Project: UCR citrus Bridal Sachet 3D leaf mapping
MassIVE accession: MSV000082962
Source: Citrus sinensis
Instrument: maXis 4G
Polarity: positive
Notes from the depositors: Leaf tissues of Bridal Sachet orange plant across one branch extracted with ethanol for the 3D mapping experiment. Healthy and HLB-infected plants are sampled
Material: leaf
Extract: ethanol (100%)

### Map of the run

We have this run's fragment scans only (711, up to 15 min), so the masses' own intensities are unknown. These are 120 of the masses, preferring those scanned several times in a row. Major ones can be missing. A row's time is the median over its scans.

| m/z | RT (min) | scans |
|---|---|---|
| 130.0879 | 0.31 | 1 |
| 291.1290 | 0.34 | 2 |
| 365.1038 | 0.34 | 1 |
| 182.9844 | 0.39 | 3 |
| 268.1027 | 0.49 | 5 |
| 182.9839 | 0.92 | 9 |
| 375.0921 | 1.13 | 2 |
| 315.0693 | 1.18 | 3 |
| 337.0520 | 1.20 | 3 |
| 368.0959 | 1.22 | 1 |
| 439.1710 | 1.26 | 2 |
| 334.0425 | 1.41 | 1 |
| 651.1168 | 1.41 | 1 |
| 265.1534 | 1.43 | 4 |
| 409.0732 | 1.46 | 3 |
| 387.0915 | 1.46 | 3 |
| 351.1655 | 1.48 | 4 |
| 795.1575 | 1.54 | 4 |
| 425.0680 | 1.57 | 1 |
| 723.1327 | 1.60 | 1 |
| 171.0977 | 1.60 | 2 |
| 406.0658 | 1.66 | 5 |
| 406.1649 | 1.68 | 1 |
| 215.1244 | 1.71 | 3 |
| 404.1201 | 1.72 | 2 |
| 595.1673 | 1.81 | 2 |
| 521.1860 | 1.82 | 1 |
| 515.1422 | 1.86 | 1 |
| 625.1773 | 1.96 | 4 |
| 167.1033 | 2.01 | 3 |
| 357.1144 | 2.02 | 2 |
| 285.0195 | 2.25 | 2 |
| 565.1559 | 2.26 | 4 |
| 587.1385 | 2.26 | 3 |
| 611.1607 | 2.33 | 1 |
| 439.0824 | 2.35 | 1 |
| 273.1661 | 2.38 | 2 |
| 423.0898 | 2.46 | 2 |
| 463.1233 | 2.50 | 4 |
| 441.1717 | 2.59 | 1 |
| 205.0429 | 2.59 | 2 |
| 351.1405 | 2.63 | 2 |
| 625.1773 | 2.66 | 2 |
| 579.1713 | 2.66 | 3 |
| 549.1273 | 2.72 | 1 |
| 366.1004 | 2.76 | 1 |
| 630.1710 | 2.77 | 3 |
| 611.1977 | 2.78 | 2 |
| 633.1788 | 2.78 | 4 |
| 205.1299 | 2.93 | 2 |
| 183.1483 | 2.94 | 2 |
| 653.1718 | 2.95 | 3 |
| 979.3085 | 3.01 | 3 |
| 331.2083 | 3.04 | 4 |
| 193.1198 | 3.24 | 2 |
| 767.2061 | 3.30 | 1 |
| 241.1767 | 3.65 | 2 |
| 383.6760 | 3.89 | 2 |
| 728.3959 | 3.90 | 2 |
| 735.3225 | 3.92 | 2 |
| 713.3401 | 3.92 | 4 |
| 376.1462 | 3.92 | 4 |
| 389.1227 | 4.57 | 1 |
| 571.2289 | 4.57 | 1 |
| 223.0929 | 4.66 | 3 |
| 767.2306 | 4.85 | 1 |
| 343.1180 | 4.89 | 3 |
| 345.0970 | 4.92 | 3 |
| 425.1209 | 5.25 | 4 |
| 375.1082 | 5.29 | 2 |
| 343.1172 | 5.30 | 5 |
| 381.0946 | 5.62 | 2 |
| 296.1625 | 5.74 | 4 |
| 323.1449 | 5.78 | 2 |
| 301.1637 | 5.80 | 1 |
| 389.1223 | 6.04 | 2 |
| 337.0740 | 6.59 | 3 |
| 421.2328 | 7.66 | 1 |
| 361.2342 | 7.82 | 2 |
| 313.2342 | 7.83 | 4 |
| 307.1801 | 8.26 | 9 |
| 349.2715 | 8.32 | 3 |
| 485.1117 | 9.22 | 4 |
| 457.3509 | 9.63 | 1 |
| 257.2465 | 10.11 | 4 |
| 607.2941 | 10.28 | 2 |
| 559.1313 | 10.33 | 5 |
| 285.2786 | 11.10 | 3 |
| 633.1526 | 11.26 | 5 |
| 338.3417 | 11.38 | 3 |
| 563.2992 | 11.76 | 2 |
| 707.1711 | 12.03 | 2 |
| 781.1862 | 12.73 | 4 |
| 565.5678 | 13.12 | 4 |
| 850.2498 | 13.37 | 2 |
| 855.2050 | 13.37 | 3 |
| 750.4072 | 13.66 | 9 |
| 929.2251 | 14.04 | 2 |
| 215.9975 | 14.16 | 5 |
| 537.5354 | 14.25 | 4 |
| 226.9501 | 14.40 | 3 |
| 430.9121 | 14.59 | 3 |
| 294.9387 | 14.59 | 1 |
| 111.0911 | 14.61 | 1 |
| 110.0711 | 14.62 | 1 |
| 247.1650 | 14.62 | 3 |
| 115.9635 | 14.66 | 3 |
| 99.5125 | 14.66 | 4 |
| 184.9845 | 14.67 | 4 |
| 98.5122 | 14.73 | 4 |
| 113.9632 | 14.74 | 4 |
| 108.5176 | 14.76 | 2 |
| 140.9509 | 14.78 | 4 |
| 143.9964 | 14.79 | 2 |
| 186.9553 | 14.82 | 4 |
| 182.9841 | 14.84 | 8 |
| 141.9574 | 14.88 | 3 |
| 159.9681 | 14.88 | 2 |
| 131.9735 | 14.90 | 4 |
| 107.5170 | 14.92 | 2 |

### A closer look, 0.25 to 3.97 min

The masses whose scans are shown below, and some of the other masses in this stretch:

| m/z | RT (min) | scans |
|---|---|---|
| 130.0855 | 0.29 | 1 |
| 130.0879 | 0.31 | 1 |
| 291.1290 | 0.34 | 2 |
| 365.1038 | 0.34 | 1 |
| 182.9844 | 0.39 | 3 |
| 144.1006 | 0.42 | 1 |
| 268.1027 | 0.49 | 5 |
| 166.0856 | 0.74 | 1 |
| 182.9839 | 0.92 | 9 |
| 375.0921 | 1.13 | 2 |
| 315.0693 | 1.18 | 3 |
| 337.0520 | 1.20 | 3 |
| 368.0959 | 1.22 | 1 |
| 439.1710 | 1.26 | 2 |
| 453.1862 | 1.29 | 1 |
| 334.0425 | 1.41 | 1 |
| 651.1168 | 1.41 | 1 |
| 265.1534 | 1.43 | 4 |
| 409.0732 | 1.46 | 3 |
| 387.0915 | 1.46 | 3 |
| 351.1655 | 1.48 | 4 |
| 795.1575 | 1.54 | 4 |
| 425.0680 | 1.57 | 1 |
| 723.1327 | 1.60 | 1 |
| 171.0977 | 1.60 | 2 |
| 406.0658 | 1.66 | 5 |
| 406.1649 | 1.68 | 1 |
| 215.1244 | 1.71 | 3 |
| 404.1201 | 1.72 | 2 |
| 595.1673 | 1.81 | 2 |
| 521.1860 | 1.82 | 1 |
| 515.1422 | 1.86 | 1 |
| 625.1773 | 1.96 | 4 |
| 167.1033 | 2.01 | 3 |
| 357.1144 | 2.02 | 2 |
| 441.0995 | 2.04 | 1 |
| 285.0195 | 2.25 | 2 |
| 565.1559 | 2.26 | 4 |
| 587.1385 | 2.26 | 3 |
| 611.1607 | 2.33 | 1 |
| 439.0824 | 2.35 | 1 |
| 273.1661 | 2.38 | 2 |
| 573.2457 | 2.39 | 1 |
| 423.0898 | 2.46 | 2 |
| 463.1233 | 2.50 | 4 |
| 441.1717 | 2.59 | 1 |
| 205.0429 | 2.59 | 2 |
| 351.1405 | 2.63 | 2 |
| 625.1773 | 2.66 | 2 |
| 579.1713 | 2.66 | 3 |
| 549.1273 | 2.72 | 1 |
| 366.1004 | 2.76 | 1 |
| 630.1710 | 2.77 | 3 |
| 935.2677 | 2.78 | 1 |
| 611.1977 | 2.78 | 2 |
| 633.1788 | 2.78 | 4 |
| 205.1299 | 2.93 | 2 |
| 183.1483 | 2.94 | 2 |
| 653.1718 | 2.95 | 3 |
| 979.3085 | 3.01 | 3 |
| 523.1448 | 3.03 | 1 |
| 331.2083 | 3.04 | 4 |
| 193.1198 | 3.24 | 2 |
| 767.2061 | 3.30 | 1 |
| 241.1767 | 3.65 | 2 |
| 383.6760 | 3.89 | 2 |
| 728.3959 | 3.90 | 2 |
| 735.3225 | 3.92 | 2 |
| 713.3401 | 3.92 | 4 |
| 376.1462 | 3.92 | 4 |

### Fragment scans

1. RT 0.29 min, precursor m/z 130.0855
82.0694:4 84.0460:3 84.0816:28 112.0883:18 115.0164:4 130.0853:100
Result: Likely formula C6H11NO2 ([M+H]+, ion C6H12NO2+).

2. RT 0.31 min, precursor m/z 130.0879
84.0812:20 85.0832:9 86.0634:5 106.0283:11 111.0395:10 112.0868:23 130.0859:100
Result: Losses from the precursor: CH2O2 to 84.0812. No formula scored well. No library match.

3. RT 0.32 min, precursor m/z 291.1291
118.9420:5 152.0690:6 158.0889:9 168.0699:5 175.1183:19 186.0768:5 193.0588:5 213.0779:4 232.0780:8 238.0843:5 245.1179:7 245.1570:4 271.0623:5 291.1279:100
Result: Likely formula C10H18N4O6 ([M+H]+, ion C10H19N4O6+). A better scan would help confirm this.
Chance of each structure for C10H18N4O6 [M+H]+: NC(N)=NCCCC(NC(CC(=O)O)C(=O)O)C(=O)O (0.14); Argininosuccinic acid, N=C(NCCCC(N)C(=O)O)NC(CC(=O)O)C(=O)O (0.06); N2-(3-Carboxy-2-hydroxy-1-oxopropyl)arginine, N=C(N)NCCCC(NC(=O)C(O)CC(=O)O)C(=O)O (0.04); N=C(N)NCCCC(NC(=O)CC(O)C(=O)O)C(=O)O (0.03); something else (0.73)
Peak formulas, by exact mass: 291.1279 C10H19N4O6+ (precursor); 193.0588 C9H9N2O3+; 186.0768 C8H12NO4+ loss of C2H7N3O2; 175.1183 C6H15N4O2+ loss of C4H4O4

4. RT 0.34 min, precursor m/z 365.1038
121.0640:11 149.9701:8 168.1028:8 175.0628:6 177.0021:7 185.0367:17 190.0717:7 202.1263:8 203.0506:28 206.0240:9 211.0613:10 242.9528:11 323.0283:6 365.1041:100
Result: Composition C12H22NaO11+; not identified further. A better scan would help confirm this.

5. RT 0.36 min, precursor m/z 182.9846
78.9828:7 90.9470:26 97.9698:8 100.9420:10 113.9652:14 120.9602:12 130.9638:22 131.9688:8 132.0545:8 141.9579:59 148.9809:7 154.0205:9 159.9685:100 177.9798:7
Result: Likely inorganic or metal-containing ion.

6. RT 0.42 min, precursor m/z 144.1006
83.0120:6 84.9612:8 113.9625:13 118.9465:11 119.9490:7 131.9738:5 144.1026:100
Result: Ion formula probably C7H14NO2+. A better scan would help confirm this.

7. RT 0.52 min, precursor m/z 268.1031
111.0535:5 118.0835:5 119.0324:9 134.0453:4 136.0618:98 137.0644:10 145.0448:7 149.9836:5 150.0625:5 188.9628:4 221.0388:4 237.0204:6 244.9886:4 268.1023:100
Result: Likely Adenosine, Nc1ncnc2c1ncn2C1OC(CO)C(O)C1O (C10H13N5O4, [M+H]+).
Chance of each structure for C10H13N5O4 [M+H]+: Adenosine, Nc1ncnc2c1ncn2C1OC(CO)C(O)C1O (0.71); something else (0.29)
Peak formulas, by exact mass: 268.1023 C10H14N5O4+ (precursor); 136.0618 C5H6N5+ protonated adenine; 119.0324 C4H7O4+ loss of C6H7N5

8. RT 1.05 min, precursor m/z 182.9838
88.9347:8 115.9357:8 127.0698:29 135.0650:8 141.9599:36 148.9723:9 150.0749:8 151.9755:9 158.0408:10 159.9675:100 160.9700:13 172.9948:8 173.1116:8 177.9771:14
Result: Likely inorganic or metal-containing ion. A better scan would help confirm this.

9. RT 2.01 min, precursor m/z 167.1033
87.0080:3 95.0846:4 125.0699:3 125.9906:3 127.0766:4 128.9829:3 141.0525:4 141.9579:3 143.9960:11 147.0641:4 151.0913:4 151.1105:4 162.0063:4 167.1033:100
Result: Ion formula probably C6H11N6+. A better scan would help confirm this.

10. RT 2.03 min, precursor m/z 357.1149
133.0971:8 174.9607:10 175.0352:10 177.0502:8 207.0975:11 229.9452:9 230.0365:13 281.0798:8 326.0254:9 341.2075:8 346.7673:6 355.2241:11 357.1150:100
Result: Composition C14H22NaO9+; not identified further. Another ion of the same compound would help confirm this.

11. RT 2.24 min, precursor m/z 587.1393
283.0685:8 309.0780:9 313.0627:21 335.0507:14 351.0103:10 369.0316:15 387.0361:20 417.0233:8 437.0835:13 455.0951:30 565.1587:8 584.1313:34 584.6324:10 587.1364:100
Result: Ion formula probably C26H28NaO14+. A better scan would help confirm this.
Peak formulas, by exact mass: 587.1364 C26H28NaO14+ (precursor); 417.0233 C13H14NaO14+ loss of C13H14; 387.0361 C18H11O10+; 369.0316 C11H13O14+

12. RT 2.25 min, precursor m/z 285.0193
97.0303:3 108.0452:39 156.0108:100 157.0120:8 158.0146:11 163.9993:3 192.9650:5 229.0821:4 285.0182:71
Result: [M+H]+ of C10H9ClN4O2S; probably Sulfaclozine, Nc1ccc(S(=O)(=O)Nc2cncc(Cl)n2)cc1 or a near isomer. A better scan would help confirm this.
Peak formulas, by exact mass: 285.0182 C10H10ClN4O2S+ (precursor); 156.0108 C6H6NO2S+ loss of C4H4ClN3; 108.0452 C6H6NO+ loss of C4H4ClN3OS

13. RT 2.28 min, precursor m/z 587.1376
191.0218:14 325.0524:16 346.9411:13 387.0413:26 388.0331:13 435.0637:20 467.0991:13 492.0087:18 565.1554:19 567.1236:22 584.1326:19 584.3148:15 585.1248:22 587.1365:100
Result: Composition C26H28NaO14+; not identified further. A better scan would help confirm this.

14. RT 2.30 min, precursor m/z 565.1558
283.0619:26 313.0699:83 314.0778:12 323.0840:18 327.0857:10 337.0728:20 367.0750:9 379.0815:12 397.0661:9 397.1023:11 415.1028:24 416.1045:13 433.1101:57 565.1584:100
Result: Likely formula C26H28O14 ([M+H]+, ion C26H29O14+).
Chance of each structure for C26H28O14 [M+H]+: Isovitexin 2''-O-arabinoside, O=c1cc(-c2ccc(O)cc2)oc2cc(O)c(C3OC(CO)C(O)C(O)C3OC3OCC(O)C(O)C3O)c(O)c12 (0.10); O=c1cc(-c2ccc(O)cc2)oc2c(C3OC(CO)C(O)C(O)C3OC3OCC(O)C(O)C3O)c(O)cc(O)c12 (0.06); O=c1cc(-c2ccc(O)cc2)oc2c(C3OC(CO)C(O)C(O)C3OC3OC(CO)C(O)C3O)c(O)cc(O)c12 (0.04); something else (0.80)
Peak formulas, by exact mass: 565.1584 C26H29O14+ (precursor); 433.1101 C21H21O10+ loss of C5H8O4; 397.1023 C25H17O5+; 337.0728 C12H17O11+; 327.0857 C18H15O6+; 323.0840 C8H19O13+; 313.0699 C17H13O6+

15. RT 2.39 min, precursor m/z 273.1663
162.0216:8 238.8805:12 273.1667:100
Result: Composition C12H26NaO5+; not identified further. Another ion of the same compound would help confirm this.

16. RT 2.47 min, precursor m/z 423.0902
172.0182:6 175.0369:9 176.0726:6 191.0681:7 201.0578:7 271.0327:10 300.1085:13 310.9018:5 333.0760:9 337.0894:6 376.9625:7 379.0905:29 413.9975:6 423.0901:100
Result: Ion formula probably C17H20NaO11+. A better scan would help confirm this.

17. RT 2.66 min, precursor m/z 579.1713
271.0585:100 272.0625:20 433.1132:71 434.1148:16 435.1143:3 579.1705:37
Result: Tentatively Isorhoifolin, CC1OC(OCC2OC(Oc3cc(O)c4c(=O)cc(-c5ccc(O)cc5)oc4c3)C(O)C(O)C2O)C(O)C(O)C1O or a related isomer (C27H30O14, [M+H]+).
Peak formulas, by exact mass: 579.1705 C27H31O14+ (precursor); 433.1132 C21H21O10+ loss of C6H10O4; 271.0585 C15H11O5+

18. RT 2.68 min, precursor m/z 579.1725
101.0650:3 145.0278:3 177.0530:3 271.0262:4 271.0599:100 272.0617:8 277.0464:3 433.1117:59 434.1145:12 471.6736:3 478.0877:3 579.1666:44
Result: Tentatively Isorhoifolin, CC1OC(OCC2OC(Oc3cc(O)c4c(=O)cc(-c5ccc(O)cc5)oc4c3)C(O)C(O)C2O)C(O)C(O)C1O or a related isomer (C27H30O14, [M+H]+).
Peak formulas, by exact mass: 579.1666 C27H31O14+ (precursor); 433.1117 C21H21O10+ loss of C6H10O4; 271.0599 C15H11O5+

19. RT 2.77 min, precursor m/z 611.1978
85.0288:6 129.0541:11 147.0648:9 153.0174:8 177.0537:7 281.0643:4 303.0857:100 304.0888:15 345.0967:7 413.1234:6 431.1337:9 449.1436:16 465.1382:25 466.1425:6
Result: Putatively Hesperidin (C28H34O15, [M+H]+): COc1ccc(C2CC(=O)c3c(O)cc(OC4OC(COC5OC(C)C(O)C(O)C5O)C(O)C(O)C4O)cc3O2)cc1O Alternative with the same formula: Neohesperidin (COc1ccc(C2CC(=O)c3c(O)cc(OC4OC(CO)C(O)C(O)C4OC4OC(C)C(O)C(O)C4O)cc3O2)cc1O).
Peak formulas, by exact mass: 465.1382 C22H25O11+ loss of C6H10O4; 449.1436 C22H25O10+ loss of C6H10O5; 431.1337 C22H23O9+ loss of C6H12O6; 345.0967 C18H17O7+; 303.0857 C16H15O6+; 177.0537 C10H9O3+; 153.0174 C7H5O4+; 147.0648 C6H11O4+; 129.0541 C6H9O3+; 85.0288 C4H5O2+

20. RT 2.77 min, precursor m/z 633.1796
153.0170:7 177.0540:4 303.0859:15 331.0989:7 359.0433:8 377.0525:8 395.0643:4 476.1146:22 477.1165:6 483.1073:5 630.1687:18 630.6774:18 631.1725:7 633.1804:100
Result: Elutes with scan 19, and the two masses fit one molecule, C28H34O15, as [M+H]+ there and [M+Na]+ here. From this scan alone: [M+Na]+ of C28H34O15; probably COc1cc(C2CC(=O)c3c(O)cc(OC4OC(CO)C(O)C(O)C4OC4OC(C)C(O)C(O)C4O)cc3O2)ccc1O or a near isomer.
Peak formulas, by exact mass: 633.1804 C28H34NaO15+ (precursor); 303.0859 C16H15O6+; 177.0540 C10H9O3+; 153.0170 C7H5O4+

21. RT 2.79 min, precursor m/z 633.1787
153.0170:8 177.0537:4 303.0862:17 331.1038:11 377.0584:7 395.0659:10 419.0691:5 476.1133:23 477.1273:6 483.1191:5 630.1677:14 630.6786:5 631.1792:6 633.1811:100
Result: Elutes with scan 19, and the two masses fit one molecule, C28H34O15, as [M+H]+ there and [M+Na]+ here. From this scan alone: [M+Na]+ of C28H34O15; probably COc1cc(C2CC(=O)c3c(O)cc(OC4OC(CO)C(O)C(O)C4OC4OC(C)C(O)C(O)C4O)cc3O2)ccc1O or a near isomer.
Peak formulas, by exact mass: 633.1811 C28H34NaO15+ (precursor); 331.1038 C14H19O9+; 303.0862 C16H15O6+; 177.0537 C10H9O3+; 153.0170 C7H5O4+

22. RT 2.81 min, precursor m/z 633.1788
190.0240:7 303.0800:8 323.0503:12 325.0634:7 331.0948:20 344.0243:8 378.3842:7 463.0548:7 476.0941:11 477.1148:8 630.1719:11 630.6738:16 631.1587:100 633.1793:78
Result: Elutes with scan 19, and together they fit one molecule, C28H34O15, as [M+H]+ there and [M+Na]+ here. So this ion is probably C28H34NaO15+.

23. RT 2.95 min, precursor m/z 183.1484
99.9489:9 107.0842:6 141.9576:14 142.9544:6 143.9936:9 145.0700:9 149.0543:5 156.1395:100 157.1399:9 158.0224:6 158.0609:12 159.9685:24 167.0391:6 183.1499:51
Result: Composition C10H19N2O+; not identified further. A better scan would help confirm this.

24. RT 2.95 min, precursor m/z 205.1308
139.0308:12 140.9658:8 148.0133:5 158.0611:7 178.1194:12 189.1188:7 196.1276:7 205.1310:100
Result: Ion formula probably C10H18N2NaO+. A better scan would help confirm this.

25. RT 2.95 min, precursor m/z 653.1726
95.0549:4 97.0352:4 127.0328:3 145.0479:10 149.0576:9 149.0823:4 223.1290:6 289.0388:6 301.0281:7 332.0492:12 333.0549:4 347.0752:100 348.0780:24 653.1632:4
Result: Likely formula C29H32O17 ([M+H]+, ion C29H33O17+).
Chance of each structure for C29H32O17 [M+H]+: COc1cc(-c2oc3c(OC)c(O)cc(O)c3c(=O)c2OC2OC(COC(=O)CC(C)(O)CC(=O)O)C(O)C(O)C2O)ccc1O (0.14); something else (0.86)
Peak formulas, by exact mass: 653.1632 C29H33O17+ (precursor); 347.0752 C17H15O8+; 289.0388 C7H13O12+; 149.0576 C9H9O2+; 145.0479 C6H9O4+

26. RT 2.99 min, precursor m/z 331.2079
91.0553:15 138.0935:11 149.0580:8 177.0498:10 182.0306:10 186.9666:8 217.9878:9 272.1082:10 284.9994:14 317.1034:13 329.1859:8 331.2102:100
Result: Composition C15H32NaO6+; not identified further. Another ion of the same compound would help confirm this.

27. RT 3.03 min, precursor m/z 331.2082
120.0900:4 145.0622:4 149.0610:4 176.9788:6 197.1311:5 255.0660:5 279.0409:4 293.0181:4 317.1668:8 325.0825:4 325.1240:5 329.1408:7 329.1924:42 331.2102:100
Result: Composition C15H32NaO6+; not identified further. Another ion of the same compound would help confirm this.

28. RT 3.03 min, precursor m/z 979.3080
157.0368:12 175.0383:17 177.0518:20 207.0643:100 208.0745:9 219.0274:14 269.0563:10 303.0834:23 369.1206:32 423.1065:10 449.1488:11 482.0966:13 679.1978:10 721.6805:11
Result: Ion formula probably C45H55O24+.
Peak formulas, by exact mass: 679.1978 C35H35O14+; 423.1065 C23H19O8+; 303.0834 C16H15O6+; 219.0274 C11H7O5+; 207.0643 C11H11O4+; 175.0383 C10H7O3+

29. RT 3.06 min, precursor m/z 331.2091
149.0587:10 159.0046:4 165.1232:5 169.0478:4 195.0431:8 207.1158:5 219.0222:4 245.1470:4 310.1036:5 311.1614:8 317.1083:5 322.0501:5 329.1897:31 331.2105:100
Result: Ion formula probably C15H32NaO6+. Another ion of the same compound would help confirm this.

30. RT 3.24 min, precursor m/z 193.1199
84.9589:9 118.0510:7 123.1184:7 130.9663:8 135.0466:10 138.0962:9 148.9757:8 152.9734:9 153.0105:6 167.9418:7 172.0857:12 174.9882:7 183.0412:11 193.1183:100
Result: Composition C10H18NaO2+; not identified further. Another ion of the same compound would help confirm this.

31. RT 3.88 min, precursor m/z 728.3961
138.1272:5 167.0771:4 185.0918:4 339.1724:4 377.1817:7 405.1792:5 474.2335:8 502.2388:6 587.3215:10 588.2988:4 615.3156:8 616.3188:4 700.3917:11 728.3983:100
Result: Ion formula probably C36H54N7O9+.
Chance of each structure for C36H53N7O9 [M+H]+: CC(C)CC1NC(=O)C(Cc2ccc(O)cc2)NC(=O)CNC(=O)C(CO)NC(=O)C2CCCN2C(=O)C2CCCN2C(=O)C(CC(C)C)NC1=O (0.22); Citrusin III, CC(C)CC1NC(=O)C2CCCN2C(=O)C(CO)NC(=O)CNC(=O)C(Cc2ccc(O)cc2)NC(=O)C2CCCN2C(=O)C(CC(C)C)NC1=O (0.12); something else (0.66)
Peak formulas, by exact mass: 728.3983 C36H54N7O9+ (precursor); 185.0918 C8H13N2O3+; 138.1272 C9H16N+

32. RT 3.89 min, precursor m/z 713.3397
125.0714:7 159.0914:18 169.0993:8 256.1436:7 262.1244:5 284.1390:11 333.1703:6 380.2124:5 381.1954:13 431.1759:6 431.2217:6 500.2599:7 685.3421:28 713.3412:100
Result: Likely formula C37H44N8O7 ([M+H]+, ion C37H45N8O7+). Likely class: Carboxylic acids and derivatives. A better scan would help confirm this.
Chance of each structure for C37H44N8O7 [M+H]+: CC1NC(=O)CNC(=O)CNC(=O)C(Cc2ccccc2)NC(=O)C(Cc2c[nH]c3ccccc23)NC(=O)C2CCCN2C(=O)C2CCCN2C1=O (in silico) (0.19); something else (0.81)
Peak formulas, by exact mass: 713.3412 C37H45N8O7+ (precursor); 685.3421 C36H45N8O6+ loss of CO; 284.1390 C16H18N3O2+; 262.1244 C7H16N7O4+; 256.1436 C15H18N3O+; 169.0993 C13H13+; 159.0914 C10H11N2+; 125.0714 C6H9N2O+

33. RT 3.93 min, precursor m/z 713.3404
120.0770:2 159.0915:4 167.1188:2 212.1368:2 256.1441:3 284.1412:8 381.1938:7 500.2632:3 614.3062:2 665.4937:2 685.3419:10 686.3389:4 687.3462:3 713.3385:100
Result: Likely formula C37H44N8O7 ([M+H]+, ion C37H45N8O7+). A better scan would help confirm this.
Chance of each structure for C37H44N8O7 [M+H]+: CC1NC(=O)CNC(=O)CNC(=O)C(Cc2ccccc2)NC(=O)C(Cc2c[nH]c3ccccc23)NC(=O)C2CCCN2C(=O)C2CCCN2C1=O (in silico) (0.19); something else (0.81)
Peak formulas, by exact mass: 713.3385 C37H45N8O7+ (precursor); 685.3419 C36H45N8O6+ loss of CO; 614.3062 C33H40N7O5+ loss of C4H5NO2; 284.1412 C21H18N+; 256.1441 C15H18N3O+; 167.1188 C9H15N2O+; 159.0915 C10H11N2+; 120.0770 C3H10N3O2+

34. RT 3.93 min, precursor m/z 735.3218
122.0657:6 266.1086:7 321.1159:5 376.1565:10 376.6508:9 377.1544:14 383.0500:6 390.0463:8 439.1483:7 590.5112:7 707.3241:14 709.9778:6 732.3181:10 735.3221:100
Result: Appears at about the same time as scan 32, and together they fit one molecule, C37H44N8O7, as [M+H]+ there and [M+Na]+ here. Tentatively Citrusin II, CC1NC(=O)C2CCCN2C(=O)CNC(=O)CNC(=O)C(Cc2c[nH]c3ccccc23)NC(=O)C(Cc2ccccc2)NC(=O)C2CCCN2C1=O or a related isomer (C37H44N8O7, [M+Na]+). A better scan would help confirm this.
Peak formulas, by exact mass: 735.3221 C37H44N8NaO7+ (precursor); 707.3241 C36H44N8NaO6+ loss of CO

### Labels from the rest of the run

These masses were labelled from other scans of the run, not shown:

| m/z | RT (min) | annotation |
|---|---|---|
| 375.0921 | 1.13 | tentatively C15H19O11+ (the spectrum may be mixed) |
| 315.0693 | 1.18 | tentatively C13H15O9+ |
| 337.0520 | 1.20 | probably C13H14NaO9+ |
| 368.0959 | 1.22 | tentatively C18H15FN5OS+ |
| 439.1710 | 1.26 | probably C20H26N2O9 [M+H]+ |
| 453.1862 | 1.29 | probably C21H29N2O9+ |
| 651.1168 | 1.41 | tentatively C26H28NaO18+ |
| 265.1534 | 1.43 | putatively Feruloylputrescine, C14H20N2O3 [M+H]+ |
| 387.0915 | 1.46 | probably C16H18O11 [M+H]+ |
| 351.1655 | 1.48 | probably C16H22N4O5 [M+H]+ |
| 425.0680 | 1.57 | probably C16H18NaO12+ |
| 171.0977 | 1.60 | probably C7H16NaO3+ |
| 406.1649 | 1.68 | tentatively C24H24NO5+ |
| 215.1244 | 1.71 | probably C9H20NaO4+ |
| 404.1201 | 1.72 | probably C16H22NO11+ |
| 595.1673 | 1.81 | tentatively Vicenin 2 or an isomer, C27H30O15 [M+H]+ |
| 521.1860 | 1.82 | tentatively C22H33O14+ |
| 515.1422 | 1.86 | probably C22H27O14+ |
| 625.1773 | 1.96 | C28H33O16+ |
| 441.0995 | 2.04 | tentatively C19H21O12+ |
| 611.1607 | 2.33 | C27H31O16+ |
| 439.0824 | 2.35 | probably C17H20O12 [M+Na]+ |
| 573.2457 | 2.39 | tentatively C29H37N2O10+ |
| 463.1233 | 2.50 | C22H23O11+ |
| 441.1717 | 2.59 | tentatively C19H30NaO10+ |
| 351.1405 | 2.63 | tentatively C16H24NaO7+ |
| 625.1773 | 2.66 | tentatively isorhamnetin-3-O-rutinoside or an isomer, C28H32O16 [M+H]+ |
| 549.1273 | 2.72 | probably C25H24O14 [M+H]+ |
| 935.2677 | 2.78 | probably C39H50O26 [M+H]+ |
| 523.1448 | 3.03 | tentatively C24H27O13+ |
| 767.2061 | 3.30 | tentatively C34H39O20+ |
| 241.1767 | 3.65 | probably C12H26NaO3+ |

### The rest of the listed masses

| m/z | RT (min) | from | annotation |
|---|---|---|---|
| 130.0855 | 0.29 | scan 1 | probably C6H11NO2 [M+H]+ |
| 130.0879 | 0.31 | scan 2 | unknown |
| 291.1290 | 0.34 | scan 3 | probably C10H18N4O6 [M+H]+ |
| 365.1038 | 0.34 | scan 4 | probably C12H22NaO11+ |
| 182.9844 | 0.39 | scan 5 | probably an inorganic or metal-containing ion |
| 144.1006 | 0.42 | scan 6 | tentatively C7H14NO2+ |
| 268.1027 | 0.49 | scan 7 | likely Adenosine, C10H13N5O4 [M+H]+ |
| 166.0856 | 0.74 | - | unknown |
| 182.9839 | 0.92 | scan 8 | probably an inorganic or metal-containing ion |
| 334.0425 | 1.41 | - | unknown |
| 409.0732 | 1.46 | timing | probably [M+Na]+ of the molecule that gives 387.0915 (C16H18O11) |
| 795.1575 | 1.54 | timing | probably [2M+Na]+ of the molecule that gives 387.0915 (C16H18O11) |
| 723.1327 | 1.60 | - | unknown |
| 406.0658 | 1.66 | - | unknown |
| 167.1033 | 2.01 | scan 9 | tentatively C6H11N6+ |
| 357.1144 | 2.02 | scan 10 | probably C14H22NaO9+ |
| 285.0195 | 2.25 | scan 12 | likely Sulfaclozine or an isomer, C10H9ClN4O2S [M+H]+, often an added standard |
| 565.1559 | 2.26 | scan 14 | probably C26H28O14 [M+H]+ |
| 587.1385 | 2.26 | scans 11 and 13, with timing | probably [M+Na]+ of the molecule that gives 565.1559 (C26H28O14) |
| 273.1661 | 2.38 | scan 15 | probably C12H26NaO5+ |
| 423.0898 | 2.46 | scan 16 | tentatively C17H20NaO11+ |
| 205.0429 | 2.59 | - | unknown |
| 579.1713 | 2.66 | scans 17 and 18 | tentatively Isorhoifolin or an isomer, C27H30O14 [M+H]+ |
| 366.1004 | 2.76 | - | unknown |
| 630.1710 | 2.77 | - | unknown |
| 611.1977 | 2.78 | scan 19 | putatively Hesperidin or an isomer, C28H34O15 [M+H]+ |
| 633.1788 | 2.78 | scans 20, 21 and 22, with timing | likely COc1cc(C2CC(=O)c3c(O)cc(OC4OC(CO)C(O)C(O)C4OC4OC(C)C(O)C(O)C4O)cc3O2)ccc1O or an isomer, C28H34O15 [M+Na]+, though it may just be [M+Na]+ of the molecule that gives 611.1977 (putatively Hesperidin or an isomer) |
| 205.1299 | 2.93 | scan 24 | tentatively C10H18N2NaO+ |
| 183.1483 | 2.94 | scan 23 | probably C10H19N2O+ |
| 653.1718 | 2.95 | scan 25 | probably C29H32O17 [M+H]+ |
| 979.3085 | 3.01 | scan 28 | tentatively C45H55O24+ |
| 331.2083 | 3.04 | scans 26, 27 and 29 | probably C15H32NaO6+ |
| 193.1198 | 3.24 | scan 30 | probably C10H18NaO2+ |
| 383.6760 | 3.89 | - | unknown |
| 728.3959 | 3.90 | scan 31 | tentatively C36H54N7O9+ |
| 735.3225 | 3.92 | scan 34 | tentatively Citrusin II or an isomer, C37H44N8O7 [M+Na]+ |
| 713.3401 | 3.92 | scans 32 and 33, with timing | probably [M+H]+ of the molecule that gives 735.3225 (tentatively Citrusin II or an isomer) |
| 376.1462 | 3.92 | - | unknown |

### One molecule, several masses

- At 1.46 min, 3 masses probably come from one molecule, C16H18O11: 387.0915 [M+H]+, 409.0732 [M+Na]+ and 795.1575 [2M+Na]+.
- At 2.26 min, 2 masses probably come from one molecule, C26H28O14: 565.1559 [M+H]+ and 587.1385 [M+Na]+.
- At 3.92 min, 2 masses probably come from one molecule, tentatively Citrusin II or an isomer (C37H44N8O7): 735.3225 [M+Na]+ and 713.3401 [M+H]+.